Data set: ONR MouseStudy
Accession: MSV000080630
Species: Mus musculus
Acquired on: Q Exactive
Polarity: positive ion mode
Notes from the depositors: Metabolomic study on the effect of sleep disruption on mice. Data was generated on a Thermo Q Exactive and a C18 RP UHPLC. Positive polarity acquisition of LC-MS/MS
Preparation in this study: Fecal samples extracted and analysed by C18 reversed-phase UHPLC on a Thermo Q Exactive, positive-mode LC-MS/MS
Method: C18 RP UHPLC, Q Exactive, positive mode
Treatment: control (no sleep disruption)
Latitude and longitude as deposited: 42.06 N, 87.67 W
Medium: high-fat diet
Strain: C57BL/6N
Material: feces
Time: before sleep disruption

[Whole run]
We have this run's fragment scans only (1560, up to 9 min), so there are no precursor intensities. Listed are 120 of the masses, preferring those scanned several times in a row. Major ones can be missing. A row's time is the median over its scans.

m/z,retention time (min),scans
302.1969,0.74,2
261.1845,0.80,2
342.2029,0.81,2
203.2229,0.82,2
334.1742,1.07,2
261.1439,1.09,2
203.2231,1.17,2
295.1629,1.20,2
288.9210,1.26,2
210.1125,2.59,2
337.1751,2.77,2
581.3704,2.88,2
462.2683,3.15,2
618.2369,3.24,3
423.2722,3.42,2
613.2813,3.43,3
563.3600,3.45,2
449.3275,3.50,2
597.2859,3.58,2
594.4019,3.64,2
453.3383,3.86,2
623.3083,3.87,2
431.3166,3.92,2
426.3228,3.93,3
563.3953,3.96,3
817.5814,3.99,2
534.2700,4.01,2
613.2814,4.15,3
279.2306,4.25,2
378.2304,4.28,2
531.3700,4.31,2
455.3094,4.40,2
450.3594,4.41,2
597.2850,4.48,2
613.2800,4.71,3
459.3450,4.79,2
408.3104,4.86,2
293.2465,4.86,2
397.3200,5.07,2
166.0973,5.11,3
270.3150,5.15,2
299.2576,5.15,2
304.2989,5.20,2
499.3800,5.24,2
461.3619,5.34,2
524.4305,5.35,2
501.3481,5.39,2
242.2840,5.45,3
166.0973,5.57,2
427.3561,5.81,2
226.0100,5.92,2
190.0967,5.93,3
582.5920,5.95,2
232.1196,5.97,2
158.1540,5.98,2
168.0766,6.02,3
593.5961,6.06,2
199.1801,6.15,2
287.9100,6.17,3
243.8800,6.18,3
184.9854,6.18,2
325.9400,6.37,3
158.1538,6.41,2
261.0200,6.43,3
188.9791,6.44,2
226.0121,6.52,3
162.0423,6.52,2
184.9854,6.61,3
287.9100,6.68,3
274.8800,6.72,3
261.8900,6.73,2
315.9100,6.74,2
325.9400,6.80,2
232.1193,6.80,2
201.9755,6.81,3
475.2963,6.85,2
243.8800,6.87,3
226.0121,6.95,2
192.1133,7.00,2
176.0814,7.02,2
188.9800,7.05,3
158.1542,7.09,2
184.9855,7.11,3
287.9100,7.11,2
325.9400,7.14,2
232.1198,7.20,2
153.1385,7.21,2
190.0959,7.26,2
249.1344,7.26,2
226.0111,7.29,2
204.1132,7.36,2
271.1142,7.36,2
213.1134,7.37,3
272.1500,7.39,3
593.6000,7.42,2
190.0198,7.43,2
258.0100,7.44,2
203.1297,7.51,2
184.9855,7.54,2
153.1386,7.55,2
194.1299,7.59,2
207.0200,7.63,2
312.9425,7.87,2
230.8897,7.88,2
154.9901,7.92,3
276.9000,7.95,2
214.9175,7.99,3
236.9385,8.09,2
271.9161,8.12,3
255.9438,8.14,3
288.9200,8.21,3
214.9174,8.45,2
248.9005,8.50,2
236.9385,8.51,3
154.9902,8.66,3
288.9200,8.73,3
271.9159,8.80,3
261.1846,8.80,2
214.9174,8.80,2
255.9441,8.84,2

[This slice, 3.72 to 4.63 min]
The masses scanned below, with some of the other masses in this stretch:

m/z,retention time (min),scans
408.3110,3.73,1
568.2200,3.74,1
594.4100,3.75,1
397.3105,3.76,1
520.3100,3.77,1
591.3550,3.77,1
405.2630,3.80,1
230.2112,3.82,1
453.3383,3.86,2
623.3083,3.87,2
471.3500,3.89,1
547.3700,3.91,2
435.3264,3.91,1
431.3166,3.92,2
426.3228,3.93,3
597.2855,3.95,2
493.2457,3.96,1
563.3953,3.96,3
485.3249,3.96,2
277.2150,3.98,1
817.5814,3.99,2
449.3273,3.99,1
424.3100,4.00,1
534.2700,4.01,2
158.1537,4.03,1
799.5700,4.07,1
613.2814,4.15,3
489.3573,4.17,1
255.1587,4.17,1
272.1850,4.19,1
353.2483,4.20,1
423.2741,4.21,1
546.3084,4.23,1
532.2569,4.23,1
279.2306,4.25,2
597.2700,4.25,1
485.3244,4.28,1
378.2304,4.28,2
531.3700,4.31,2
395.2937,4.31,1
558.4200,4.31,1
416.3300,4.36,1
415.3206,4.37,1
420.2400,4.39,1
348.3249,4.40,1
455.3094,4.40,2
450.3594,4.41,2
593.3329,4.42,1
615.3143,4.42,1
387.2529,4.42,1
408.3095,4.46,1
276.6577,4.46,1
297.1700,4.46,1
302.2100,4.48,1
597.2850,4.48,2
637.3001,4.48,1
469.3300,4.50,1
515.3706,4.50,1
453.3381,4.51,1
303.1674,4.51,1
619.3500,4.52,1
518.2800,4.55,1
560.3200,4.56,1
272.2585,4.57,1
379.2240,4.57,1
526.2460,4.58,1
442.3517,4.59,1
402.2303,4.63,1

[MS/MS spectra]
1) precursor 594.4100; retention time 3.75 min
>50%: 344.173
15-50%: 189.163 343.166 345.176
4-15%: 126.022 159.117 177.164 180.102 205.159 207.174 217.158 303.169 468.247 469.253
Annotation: Small ions: 159.117 C12H15+.

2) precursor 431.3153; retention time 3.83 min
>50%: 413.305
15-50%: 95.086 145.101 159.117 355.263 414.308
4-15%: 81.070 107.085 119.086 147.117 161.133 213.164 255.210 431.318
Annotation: Ion formula C27H43O4+; adduct and structure open.
Peaks:
  81.070: C6H9+
  95.086: C7H11+
  107.085: C8H11+
  119.086: C9H11+
  145.101: C11H13+
  147.117: C11H15+
  159.117: C12H15+
  161.133: C12H17+
  213.164: C16H21+
  255.210: C19H27+
  355.263: C24H35O2+
  413.305: C27H41O3+
  431.318: precursor

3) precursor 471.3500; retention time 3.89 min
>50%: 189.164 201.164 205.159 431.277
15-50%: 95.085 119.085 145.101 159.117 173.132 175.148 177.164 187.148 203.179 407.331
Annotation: Ion formula C30H47O4+; adduct and structure open.
Peaks:
  95.085: C7H11+
  119.085: C9H11+
  145.101: C11H13+
  159.117: C12H15+
  173.132: C13H17+
  175.148: C13H19+
  177.164: C13H21+
  187.148: C14H19+
  189.164: C14H21+
  201.164: C15H21+
  203.179: C15H23+
  205.159: C14H21O+
  407.331: C29H43O+

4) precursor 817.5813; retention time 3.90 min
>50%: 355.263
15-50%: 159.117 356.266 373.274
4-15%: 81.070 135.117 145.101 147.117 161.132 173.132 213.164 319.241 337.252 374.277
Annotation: Ion formula C48H81O10+; adduct and structure open.
Peaks:
  81.070: C6H9+
  135.117: C10H15+
  145.101: C11H13+
  147.117: C11H15+
  159.117: C12H15+
  161.132: C12H17+
  173.132: C13H17+
  213.164: C16H21+
  319.241: C24H31+
  337.252: C24H33O+
  355.263: C24H35O2+
  373.274: C24H37O3+

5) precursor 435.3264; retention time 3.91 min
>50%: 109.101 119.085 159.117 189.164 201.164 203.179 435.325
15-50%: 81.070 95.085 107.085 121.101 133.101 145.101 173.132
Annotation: Ion formula C30H43O2+; adduct and structure open.
Peaks:
  81.070: C6H9+
  95.085: C7H11+
  107.085: C8H11+
  109.101: C8H13+
  119.085: C9H11+
  121.101: C9H13+
  133.101: C10H13+
  145.101: C11H13+
  159.117: C12H15+
  173.132: C13H17+
  189.164: C14H21+
  201.164: C15H21+
  203.179: C15H23+
  435.325: precursor

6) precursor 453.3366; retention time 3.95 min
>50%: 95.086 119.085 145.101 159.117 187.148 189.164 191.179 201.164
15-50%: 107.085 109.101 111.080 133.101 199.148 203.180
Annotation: Ion formula C30H45O3+; adduct and structure open.
Peaks:
  95.086: C7H11+
  107.085: C8H11+
  109.101: C8H13+
  111.080: C7H11O+
  119.085: C9H11+
  133.101: C10H13+
  145.101: C11H13+
  159.117: C12H15+
  187.148: C14H19+
  189.164: C14H21+
  191.179: C14H23+
  199.148: C15H19+
  201.164: C15H21+
  203.180: C15H23+

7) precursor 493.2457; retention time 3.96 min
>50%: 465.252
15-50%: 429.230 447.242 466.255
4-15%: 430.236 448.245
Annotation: Mass differences fit CO to 465.252, CH2O2 to 447.242, CH2O2 + H2O to 429.230.

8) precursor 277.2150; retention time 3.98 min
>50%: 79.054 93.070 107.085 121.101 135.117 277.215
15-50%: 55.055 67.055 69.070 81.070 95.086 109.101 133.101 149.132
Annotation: Ion formula C18H29O2+; adduct and structure open.
Peaks:
  55.055: C4H7+
  67.055: C5H7+
  69.070: C5H9+
  79.054: C6H7+
  81.070: C6H9+
  93.070: C7H9+
  95.086: C7H11+
  107.085: C8H11+
  109.101: C8H13+
  121.101: C9H13+
  133.101: C10H13+
  135.117: C10H15+
  149.132: C11H17+
  277.215: precursor

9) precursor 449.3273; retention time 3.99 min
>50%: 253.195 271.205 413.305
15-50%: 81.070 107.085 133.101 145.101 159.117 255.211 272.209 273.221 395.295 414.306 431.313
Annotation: Ion formula C27H45O5+; adduct and structure open. Likely class: Steroids and steroid derivatives.
Peaks:
  81.070: C6H9+
  107.085: C8H11+
  133.101: C10H13+
  145.101: C11H13+
  159.117: C12H15+
  255.211: C19H27+
  271.205: C19H27O+
  273.221: C19H29O+
  395.295: C27H39O2+
  413.305: C27H41O3+
  431.313: C27H43O4+
Possible structures (probability):
  CC(CCC(O)C(C)C1C(O)CC2C3C(O)CC4CC(O)CCC4(C)C3CCC21C)C(=O)O as [M+H-H2O]+, p=0.17
  CC(CCC(O)C(C)C1CCC2C3C(O)CC4CC(O)CCC4(C)C3CC(O)C12C)C(=O)O as [M+H-H2O]+, p=0.09
  CC1CCC(C(C)C2CCC3C4C(O)CC5CC(O)CCC5(C)C4CC(O)C23C)OC1=O as [M+H]+, p=0.03
  CC(CCC(O)C(C)C(=O)O)C1C(O)CC2C3C(O)CC4CC(O)CCC4(C)C3CCC21C as [M+H-H2O]+, p=0.03
  other, p=0.68

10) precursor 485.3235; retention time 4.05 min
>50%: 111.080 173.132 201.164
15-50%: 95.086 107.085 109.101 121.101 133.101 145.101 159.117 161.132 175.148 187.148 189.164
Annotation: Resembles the [M+H-H2O]+ spectrum of Asiatic Acid (CC1CCC2(C(=O)O)CCC3(C)C(=CCC4C5(C)CC(O)C(O)C(C)(CO)C5CCC43C)C2C1C, m/z 471.3469); the precursor differs by +O -H2. That gives C30H45O5+. Treat the relationship as a lead only.
Peaks:
  95.086: C7H11+
  107.085: C8H11+
  109.101: C8H13+
  121.101: C9H13+
  133.101: C10H13+
  145.101: C11H13+
  159.117: C12H15+
  161.132: C12H17+
  173.132: C13H17+
  175.148: C13H19+
  187.148: C14H19+
  189.164: C14H21+
  201.164: C15H21+

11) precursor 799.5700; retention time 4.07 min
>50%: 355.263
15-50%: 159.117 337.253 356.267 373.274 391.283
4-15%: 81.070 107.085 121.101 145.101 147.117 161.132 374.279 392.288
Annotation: Tentative composition C48H79O9+. This ion alone may not settle the call.
Peaks:
  81.070: C6H9+
  107.085: C8H11+
  121.101: C9H13+
  145.101: C11H13+
  147.117: C11H15+
  159.117: C12H15+
  161.132: C12H17+
  337.253: C24H33O+
  355.263: C24H35O2+
  373.274: C24H37O3+
  391.283: C24H39O4+

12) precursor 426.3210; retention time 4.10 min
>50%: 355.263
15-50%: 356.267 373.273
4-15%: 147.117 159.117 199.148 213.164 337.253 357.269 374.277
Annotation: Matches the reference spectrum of cholic acid. Formula C24H40O5, ion [M+NH4]+, structure C1C(O)CCC2(C)C1CC(O)C1C2CC(O)C2(C)C(C(C)CCC(=O)O)CCC12.
Peaks:
  147.117: C11H15+
  159.117: C12H15+
  199.148: C15H19+
  213.164: C16H21+
  337.253: C24H33O+
  355.263: C24H35O2+
  373.273: C24H37O3+

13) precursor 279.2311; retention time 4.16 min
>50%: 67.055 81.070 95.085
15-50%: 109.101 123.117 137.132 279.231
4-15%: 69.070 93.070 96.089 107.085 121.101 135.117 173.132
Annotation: Ion formula C18H31O2+; adduct and structure open.
Peaks:
  67.055: C5H7+
  69.070: C5H9+
  81.070: C6H9+
  93.070: C7H9+
  95.085: C7H11+
  107.085: C8H11+
  109.101: C8H13+
  121.101: C9H13+
  123.117: C9H15+
  135.117: C10H15+
  137.132: C10H17+
  279.231: precursor

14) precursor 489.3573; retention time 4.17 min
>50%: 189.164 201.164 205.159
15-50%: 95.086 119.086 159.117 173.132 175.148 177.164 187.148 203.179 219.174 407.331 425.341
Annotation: Formula C30H48O5, ion [M+H]+. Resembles euscaphic acid (CC1CCC2(C(=O)O)CCC3(C)C(=CCC4C5(C)CC(O)C(O)C(C)(C)C5CCC43C)C2C1(C)O) but not peak for peak; possibly an isomer. Alternative with the same formula: arjunic acid (CC1(C)CCC2(C(=O)O)CCC3(C)C(=CCC4C5(C)CC(O)C(O)C(C)(C)C5CCC43C)C2C1O).
Peaks:
  119.086: C9H11+
  159.117: C12H15+
  173.132: C13H17+
  175.148: C13H19+
  177.164: C13H21+
  187.148: C14H19+
  189.164: C14H21+
  201.164: C15H21+
  205.159: C14H21O+
  219.174: C15H23O+
  407.331: C29H43O+
  425.341: C29H45O2+

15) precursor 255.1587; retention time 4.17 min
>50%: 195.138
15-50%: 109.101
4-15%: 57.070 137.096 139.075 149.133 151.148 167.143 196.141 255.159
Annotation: C14H23O4+; most likely C14H22O4 as [M+H]+. No structure assigned.
Peaks:
  57.070: C4H9+
  109.101: C8H13+
  137.096: C9H13O+
  139.075: C8H11O2+
  149.133: C11H17+
  151.148: C11H19+
  167.143: C11H19O+
  195.138: C12H19O2+
  255.159: precursor

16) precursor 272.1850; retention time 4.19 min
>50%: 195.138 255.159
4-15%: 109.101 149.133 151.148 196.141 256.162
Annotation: Appears at about the same time as scan 15, and together they fit one molecule, C14H22O4, as [M+H]+ there and [M+NH4]+ here. That would make the ion C14H26NO4+.
Peaks:
  109.101: C8H13+
  149.133: C11H17+
  151.148: C11H19+
  195.138: C12H19O2+
  255.159: C14H23O4+

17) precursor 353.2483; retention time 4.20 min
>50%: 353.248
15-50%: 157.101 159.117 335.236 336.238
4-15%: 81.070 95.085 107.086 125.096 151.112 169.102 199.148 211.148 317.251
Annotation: Ion formula C24H33O2+; adduct and structure open. Likely class: Steroids and steroid derivatives.
Peaks:
  81.070: C6H9+
  95.085: C7H11+
  107.086: C8H11+
  125.096: C8H13O+
  151.112: C10H15O+
  157.101: C12H13+
  159.117: C12H15+
  169.102: C13H13+
  199.148: C15H19+
  211.148: C16H19+
  335.236: C24H31O+
  353.248: precursor

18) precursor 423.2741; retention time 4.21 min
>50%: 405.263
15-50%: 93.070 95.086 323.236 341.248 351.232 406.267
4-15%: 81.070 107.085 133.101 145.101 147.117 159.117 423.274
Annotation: C24H39O6+; most likely C24H38O6 as [M+H]+. No structure assigned.
Peaks:
  81.070: C6H9+
  93.070: C7H9+
  95.086: C7H11+
  107.085: C8H11+
  133.101: C10H13+
  145.101: C11H13+
  147.117: C11H15+
  159.117: C12H15+
  323.236: C23H31O+
  341.248: C23H33O2+
  351.232: C24H31O2+
  405.263: C24H37O5+
  423.274: precursor

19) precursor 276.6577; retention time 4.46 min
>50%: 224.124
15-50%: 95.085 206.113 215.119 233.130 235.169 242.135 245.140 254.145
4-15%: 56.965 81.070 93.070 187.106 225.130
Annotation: No confident match or formula.

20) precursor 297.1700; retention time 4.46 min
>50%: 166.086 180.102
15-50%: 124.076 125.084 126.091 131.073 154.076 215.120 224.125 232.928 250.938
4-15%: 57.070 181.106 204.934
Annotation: Small ions: 57.070 C4H9+.

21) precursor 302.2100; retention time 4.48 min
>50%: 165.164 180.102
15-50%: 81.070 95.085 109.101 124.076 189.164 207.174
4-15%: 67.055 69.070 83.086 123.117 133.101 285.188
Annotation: Tentative formulas, best first: C19H28NO2+, score 0.42. Small ions: 165.164 C12H21+, 133.101 C10H13+, 123.117 C9H15+, 109.101 C8H13+, 95.085 C7H11+, 83.086 C6H11+, 81.070 C6H9+, 69.070 C5H9+, 67.055 C5H7+.

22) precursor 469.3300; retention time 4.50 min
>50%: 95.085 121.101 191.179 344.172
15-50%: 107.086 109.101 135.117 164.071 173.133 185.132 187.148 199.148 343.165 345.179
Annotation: Ion formula C30H45O4+; adduct and structure open. Likely class: Prenol lipids.
Peaks:
  95.085: C7H11+
  107.086: C8H11+
  109.101: C8H13+
  121.101: C9H13+
  135.117: C10H15+
  173.133: C13H17+
  185.132: C14H17+
  187.148: C14H19+
  191.179: C14H23+
  199.148: C15H19+

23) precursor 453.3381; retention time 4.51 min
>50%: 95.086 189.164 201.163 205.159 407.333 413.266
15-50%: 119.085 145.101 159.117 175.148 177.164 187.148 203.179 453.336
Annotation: Ion formula C30H45O3+; adduct and structure open.
Peaks:
  95.086: C7H11+
  119.085: C9H11+
  145.101: C11H13+
  159.117: C12H15+
  175.148: C13H19+
  177.164: C13H21+
  187.148: C14H19+
  189.164: C14H21+
  201.163: C15H21+
  203.179: C15H23+
  205.159: C14H21O+
  407.333: C29H43O+
  453.336: precursor

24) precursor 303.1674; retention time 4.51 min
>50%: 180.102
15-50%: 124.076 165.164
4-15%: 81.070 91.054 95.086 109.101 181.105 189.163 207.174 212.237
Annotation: Tentative composition C17H23N2O3+.
Peaks:
  81.070: C6H9+
  91.054: C7H7+
  95.086: C7H11+
  109.101: C8H13+
  124.076: C7H10NO+
  180.102: C10H14NO2+
  189.163: C14H21+
  207.174: C14H23O+

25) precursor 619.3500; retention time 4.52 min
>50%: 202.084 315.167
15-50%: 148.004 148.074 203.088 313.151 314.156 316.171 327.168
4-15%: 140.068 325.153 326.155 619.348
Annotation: [M+Na]+ of C33H48N4O6, probably Stercobilinogen, CCC1C(=O)NC(Cc2[nH]c(Cc3[nH]c(CC4NC(=O)C(C)C4CC)c(C)c3CCC(=O)O)c(CCC(=O)O)c2C)C1C.
Peaks:
  140.068: C5H11NNaO2+
  148.074: C7H11NNaO+
  202.084: C10H13NNaO2+
  619.348: precursor
Possible structures for C33H48N4O6 [M+Na]+ (probability):
  Stercobilinogen, CCC1C(=O)NC(Cc2[nH]c(Cc3[nH]c(CC4NC(=O)C(C)C4CC)c(C)c3CCC(=O)O)c(CCC(=O)O)c2C)C1C, p=0.74
  other, p=0.26

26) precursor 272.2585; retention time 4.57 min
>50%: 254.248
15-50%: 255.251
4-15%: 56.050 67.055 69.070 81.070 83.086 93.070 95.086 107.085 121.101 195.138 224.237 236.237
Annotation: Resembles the [M+H]+ spectrum of SPB 17:1;O2 (m/z 286.2741); the precursor differs by -CH2. Ion C16H34NO2+, neutral C16H33NO2. Most simply one CH2 fewer (demethylated form or lower homolog), position undetermined. The formula is firmer than the structure.
Peaks:
  56.050: C3H6N+
  67.055: C5H7+
  69.070: C5H9+
  81.070: C6H9+
  83.086: C6H11+
  93.070: C7H9+
  95.086: C7H11+
  107.085: C8H11+
  121.101: C9H13+
  224.237: C15H30N+
  236.237: C16H30N+
  254.248: C16H32NO+

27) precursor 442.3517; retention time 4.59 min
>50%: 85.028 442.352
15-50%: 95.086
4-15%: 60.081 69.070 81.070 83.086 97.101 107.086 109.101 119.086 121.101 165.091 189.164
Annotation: Lipid: CAR 18:1;O (C25H47NO5, [M+H]+).
Peaks:
  60.081: C3H10N+
  69.070: C5H9+
  81.070: C6H9+
  83.086: C6H11+
  85.028: C4H5O2+
  95.086: C7H11+
  97.101: C7H13+
  107.086: C8H11+
  109.101: C8H13+
  119.086: C9H11+
  121.101: C9H13+
  165.091: C10H13O2+
  189.164: C14H21+
  442.352: precursor

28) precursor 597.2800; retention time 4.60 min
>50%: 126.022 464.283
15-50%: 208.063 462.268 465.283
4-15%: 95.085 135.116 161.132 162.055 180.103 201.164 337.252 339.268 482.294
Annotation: Small ions: 161.132 C12H17+, 135.116 C10H15+, 95.085 C7H11+.

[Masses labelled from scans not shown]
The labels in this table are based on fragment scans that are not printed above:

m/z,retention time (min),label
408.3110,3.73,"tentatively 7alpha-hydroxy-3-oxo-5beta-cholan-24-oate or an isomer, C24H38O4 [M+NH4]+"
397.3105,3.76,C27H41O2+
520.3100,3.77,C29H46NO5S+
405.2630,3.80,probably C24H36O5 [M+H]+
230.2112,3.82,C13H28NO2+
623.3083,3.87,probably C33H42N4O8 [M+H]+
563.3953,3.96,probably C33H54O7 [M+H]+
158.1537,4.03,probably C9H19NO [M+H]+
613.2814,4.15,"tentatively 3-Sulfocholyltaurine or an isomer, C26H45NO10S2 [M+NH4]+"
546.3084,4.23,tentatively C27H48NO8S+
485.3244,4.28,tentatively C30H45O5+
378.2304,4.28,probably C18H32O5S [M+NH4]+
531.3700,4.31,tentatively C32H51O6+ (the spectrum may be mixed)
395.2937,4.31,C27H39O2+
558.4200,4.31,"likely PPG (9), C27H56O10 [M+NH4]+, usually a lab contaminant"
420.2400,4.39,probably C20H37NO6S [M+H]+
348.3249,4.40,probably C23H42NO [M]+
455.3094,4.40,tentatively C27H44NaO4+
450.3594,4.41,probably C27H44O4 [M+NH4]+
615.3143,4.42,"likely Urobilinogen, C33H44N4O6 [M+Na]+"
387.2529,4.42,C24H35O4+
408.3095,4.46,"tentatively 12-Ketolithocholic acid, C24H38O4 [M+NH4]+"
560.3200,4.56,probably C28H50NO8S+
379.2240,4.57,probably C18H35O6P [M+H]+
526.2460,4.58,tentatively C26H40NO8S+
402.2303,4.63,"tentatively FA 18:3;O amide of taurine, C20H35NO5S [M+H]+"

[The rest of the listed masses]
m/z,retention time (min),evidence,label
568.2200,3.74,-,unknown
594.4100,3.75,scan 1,unknown
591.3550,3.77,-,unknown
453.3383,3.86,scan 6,C30H45O3+
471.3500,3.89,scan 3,C30H47O4+
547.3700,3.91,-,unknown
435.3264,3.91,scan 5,C30H43O2+
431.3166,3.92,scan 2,C27H43O4+
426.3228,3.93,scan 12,"putatively cholic acid, C24H40O5 [M+NH4]+"
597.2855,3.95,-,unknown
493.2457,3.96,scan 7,unknown
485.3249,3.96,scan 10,C30H45O5+
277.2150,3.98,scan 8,C18H29O2+
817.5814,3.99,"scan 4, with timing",probably [2M+H]+ of the molecule that gives 426.3228 (putatively cholic acid)
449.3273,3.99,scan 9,C27H45O5+
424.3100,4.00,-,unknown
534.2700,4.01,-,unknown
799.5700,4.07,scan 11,tentatively C48H79O9+
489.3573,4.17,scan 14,"tentatively euscaphic acid or an isomer, C30H48O5 [M+H]+"
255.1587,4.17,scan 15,probably C14H22O4 [M+H]+
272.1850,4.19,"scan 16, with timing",probably [M+NH4]+ of the molecule that gives 255.1587 (C14H22O4)
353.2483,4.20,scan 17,C24H33O2+
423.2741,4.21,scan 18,probably C24H38O6 [M+H]+
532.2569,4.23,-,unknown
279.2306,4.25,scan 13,C18H31O2+
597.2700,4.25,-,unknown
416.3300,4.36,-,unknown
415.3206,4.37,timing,probably [M+H-H2O]+ of the molecule that gives 450.3594 (C27H44O4)
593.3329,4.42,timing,probably [M+H]+ of the molecule that gives 615.3143 (likely Urobilinogen)
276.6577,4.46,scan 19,unknown
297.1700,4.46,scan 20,unknown
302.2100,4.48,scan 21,unknown
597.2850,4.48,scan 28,unknown
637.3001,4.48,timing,probably [M+2Na-H]+ of the molecule that gives 615.3143 (likely Urobilinogen)
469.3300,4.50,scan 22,C30H45O4+
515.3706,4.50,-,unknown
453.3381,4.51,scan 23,C30H45O3+
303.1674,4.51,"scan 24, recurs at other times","tentatively C17H23N2O3+ (perhaps background, or a peak's tail)"
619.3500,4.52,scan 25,"likely Stercobilinogen, C33H48N4O6 [M+Na]+"
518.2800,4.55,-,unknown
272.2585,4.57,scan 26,probably C16H33NO2 [M+H]+
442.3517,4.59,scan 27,"CAR 18:1;O, C25H47NO5 [M+H]+"

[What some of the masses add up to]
- At 3.93 min, 2 masses probably come from one molecule, putatively cholic acid (C24H40O5): 426.3228 [M+NH4]+ and 817.5814 [2M+H]+.
- At 4.17 min, 2 masses probably come from one molecule, C14H22O4: 255.1587 [M+H]+ and 272.1850 [M+NH4]+.
- At 4.41 min, 2 masses probably come from one molecule, C27H44O4: 450.3594 [M+NH4]+ and 415.3206 [M+H-H2O]+.
- At 4.42 min, 3 masses probably come from one molecule, likely Urobilinogen (C33H44N4O6): 615.3143 [M+Na]+, 593.3329 [M+H]+ and 637.3001 [M+2Na-H]+.